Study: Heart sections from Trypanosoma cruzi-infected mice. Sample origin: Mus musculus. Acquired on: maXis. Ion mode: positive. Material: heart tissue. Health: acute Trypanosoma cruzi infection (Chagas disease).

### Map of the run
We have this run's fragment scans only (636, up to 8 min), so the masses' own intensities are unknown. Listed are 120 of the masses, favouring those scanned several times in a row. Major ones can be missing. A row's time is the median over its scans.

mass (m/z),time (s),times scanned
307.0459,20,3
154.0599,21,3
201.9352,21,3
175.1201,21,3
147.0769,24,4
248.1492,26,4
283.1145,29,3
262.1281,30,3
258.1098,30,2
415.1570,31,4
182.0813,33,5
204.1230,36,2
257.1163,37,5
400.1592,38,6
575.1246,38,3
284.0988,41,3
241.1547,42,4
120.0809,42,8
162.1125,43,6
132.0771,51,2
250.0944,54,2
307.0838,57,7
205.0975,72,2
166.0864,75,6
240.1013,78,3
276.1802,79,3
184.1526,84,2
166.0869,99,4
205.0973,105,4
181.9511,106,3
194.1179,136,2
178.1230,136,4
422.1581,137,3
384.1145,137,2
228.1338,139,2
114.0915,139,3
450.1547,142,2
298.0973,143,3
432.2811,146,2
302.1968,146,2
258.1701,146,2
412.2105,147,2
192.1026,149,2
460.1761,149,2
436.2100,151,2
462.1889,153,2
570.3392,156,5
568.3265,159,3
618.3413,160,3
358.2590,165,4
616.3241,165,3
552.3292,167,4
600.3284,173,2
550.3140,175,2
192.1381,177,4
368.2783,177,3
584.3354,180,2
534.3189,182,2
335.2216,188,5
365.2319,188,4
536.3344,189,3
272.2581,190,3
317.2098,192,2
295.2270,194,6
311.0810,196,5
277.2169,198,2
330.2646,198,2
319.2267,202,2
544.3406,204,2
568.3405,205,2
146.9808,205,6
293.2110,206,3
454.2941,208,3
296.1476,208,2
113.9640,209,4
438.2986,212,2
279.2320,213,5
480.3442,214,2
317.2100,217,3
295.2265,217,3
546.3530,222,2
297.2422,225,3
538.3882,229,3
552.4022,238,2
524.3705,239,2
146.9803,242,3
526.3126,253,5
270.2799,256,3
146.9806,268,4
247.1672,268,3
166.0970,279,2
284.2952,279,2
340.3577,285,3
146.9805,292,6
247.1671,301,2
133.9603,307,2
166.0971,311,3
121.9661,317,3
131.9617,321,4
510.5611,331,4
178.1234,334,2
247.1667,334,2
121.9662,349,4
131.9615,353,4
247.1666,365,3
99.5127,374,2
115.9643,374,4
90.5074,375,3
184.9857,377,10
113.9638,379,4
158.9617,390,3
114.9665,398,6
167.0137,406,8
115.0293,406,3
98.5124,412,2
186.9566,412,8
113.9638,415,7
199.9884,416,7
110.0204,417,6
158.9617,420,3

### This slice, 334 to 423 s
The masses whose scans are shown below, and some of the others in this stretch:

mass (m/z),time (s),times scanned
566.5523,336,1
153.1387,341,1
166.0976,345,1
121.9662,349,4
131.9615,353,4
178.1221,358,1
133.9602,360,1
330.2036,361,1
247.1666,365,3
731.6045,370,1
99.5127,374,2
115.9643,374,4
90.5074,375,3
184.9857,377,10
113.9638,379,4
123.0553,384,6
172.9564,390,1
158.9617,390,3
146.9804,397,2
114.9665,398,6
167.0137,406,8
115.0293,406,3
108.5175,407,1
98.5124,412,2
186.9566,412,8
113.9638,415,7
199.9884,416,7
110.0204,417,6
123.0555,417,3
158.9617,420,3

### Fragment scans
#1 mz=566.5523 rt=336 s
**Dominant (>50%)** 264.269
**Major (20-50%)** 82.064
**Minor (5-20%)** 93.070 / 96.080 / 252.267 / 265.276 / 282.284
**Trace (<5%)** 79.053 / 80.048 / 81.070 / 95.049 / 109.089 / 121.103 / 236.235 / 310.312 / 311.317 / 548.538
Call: [M+H]+ of C36H71NO3. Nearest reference: Cer 18:1;O2/18:0; the fit is partial.

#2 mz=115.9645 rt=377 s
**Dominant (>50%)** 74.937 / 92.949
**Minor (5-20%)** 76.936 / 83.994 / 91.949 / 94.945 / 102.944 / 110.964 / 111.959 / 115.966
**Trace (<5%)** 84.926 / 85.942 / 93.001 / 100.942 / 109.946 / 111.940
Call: Reads as inorganic or metal-containing ion.

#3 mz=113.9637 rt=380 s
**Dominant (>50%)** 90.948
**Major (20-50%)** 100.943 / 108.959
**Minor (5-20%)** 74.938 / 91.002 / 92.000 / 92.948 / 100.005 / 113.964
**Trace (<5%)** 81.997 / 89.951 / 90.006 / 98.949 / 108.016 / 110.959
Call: Likely iron adduct ion: FeC2H4NO+. This scan alone may not settle the call.

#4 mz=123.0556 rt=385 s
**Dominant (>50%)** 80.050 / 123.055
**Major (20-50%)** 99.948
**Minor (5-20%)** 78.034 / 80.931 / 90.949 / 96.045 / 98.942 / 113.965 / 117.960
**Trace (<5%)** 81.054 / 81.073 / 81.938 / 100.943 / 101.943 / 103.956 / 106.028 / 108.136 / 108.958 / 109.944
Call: Likely Nicotinamide, NC(=O)c1cccnc1 (C6H6N2O, [M+H]+). This scan alone may not settle the call.
Chance of each structure for C6H6N2O [M+H]+: Nicotinamide, NC(=O)c1cccnc1, p=0.84; none of these, p=0.16

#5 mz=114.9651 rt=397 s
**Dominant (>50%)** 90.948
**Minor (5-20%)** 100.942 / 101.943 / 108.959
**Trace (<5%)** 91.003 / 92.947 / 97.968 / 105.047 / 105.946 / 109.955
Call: Reads as inorganic or metal-containing ion.

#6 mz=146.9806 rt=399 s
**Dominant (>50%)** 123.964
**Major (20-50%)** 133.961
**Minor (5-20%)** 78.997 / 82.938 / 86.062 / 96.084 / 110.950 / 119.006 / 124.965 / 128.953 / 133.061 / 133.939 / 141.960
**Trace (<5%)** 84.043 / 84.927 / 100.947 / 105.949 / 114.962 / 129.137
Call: Reads as inorganic or metal-containing ion. This scan alone may not settle the call.

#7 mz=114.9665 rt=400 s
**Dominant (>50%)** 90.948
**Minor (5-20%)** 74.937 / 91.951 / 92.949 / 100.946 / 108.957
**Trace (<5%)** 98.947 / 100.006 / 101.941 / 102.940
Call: Reads as inorganic or metal-containing ion.

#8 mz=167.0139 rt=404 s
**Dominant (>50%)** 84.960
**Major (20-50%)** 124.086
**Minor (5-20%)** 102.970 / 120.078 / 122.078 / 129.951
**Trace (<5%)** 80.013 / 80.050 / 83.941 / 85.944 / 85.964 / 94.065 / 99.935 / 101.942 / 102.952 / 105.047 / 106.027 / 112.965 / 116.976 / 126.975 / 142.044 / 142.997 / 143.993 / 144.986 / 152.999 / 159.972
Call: Reads as inorganic or metal-containing ion.

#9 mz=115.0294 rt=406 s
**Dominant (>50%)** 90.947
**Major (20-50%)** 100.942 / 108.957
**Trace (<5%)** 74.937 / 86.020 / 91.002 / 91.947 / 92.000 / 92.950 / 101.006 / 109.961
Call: Reads as inorganic or metal-containing ion.

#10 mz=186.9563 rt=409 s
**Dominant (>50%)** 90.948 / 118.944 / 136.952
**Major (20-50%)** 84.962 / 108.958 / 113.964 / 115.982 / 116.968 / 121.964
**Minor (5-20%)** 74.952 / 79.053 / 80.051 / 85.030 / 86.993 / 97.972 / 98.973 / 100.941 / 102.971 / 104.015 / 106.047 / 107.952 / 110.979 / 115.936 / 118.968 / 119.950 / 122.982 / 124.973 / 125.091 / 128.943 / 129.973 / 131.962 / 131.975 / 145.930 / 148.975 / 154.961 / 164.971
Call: Reads as inorganic or metal-containing ion. This scan alone may not settle the call.

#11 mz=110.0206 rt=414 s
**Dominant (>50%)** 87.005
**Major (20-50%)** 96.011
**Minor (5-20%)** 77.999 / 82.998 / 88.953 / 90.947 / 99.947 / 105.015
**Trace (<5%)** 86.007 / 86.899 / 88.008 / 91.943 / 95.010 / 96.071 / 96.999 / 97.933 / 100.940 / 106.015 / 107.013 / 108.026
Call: Reads as inorganic or metal-containing ion. This scan alone may not settle the call.

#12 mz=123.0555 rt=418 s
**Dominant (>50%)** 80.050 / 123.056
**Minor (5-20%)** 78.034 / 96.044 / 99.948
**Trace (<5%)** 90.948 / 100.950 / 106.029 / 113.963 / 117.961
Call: Likely Nicotinamide, NC(=O)c1cccnc1 (C6H6N2O, [M+H]+). Likely class: Pyridines and derivatives.
Chance of each structure for C6H6N2O [M+H]+: Nicotinamide, NC(=O)c1cccnc1, p=0.86; none of these, p=0.14

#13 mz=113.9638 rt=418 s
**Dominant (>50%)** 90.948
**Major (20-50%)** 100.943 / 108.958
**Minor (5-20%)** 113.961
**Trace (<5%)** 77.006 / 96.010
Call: Reads as inorganic or metal-containing ion.

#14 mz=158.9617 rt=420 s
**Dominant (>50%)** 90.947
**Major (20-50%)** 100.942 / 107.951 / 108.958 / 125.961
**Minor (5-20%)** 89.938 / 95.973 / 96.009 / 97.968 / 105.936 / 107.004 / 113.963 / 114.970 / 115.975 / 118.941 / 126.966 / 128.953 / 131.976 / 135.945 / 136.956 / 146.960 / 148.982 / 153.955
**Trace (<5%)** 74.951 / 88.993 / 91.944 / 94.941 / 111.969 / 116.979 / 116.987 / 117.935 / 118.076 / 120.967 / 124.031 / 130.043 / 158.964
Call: Reads as salt cluster ion.

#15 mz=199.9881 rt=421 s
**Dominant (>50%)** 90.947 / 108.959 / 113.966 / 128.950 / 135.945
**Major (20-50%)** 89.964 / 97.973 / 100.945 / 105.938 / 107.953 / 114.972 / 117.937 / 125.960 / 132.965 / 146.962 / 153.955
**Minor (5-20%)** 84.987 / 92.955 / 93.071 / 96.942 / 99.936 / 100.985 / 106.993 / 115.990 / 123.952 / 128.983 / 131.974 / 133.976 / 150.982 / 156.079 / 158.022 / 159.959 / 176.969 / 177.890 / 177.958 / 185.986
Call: Reads as inorganic or metal-containing ion. This scan alone may not settle the call.

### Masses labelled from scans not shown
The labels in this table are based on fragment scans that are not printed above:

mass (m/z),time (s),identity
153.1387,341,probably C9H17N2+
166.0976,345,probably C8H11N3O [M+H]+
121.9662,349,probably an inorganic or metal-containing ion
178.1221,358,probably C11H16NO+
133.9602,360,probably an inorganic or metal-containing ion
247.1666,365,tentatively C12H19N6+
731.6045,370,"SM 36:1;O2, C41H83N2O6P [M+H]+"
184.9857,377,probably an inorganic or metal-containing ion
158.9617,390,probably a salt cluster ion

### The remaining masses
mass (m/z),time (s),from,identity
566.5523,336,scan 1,"tentatively Cer 18:1;O2/18:0 or an isomer, C36H71NO3 [M+H]+"
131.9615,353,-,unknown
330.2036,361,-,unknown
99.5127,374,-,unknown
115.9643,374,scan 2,probably an inorganic or metal-containing ion
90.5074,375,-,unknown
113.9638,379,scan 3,probably an iron adduct ion
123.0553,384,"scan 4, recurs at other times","likely Nicotinamide, C6H6N2O [M+H]+ (perhaps background, or a peak's tail)"
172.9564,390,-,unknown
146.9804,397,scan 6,probably an inorganic or metal-containing ion
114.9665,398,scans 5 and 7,probably an inorganic or metal-containing ion
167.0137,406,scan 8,probably an inorganic or metal-containing ion
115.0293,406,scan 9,probably an inorganic or metal-containing ion
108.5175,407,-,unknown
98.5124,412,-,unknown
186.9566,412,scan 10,probably an inorganic or metal-containing ion
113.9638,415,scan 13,probably an inorganic or metal-containing ion
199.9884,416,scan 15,probably an inorganic or metal-containing ion
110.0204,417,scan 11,probably an inorganic or metal-containing ion
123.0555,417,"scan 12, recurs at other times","likely Nicotinamide, C6H6N2O [M+H]+ (perhaps background, or a peak's tail)"
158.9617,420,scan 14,probably a salt cluster ion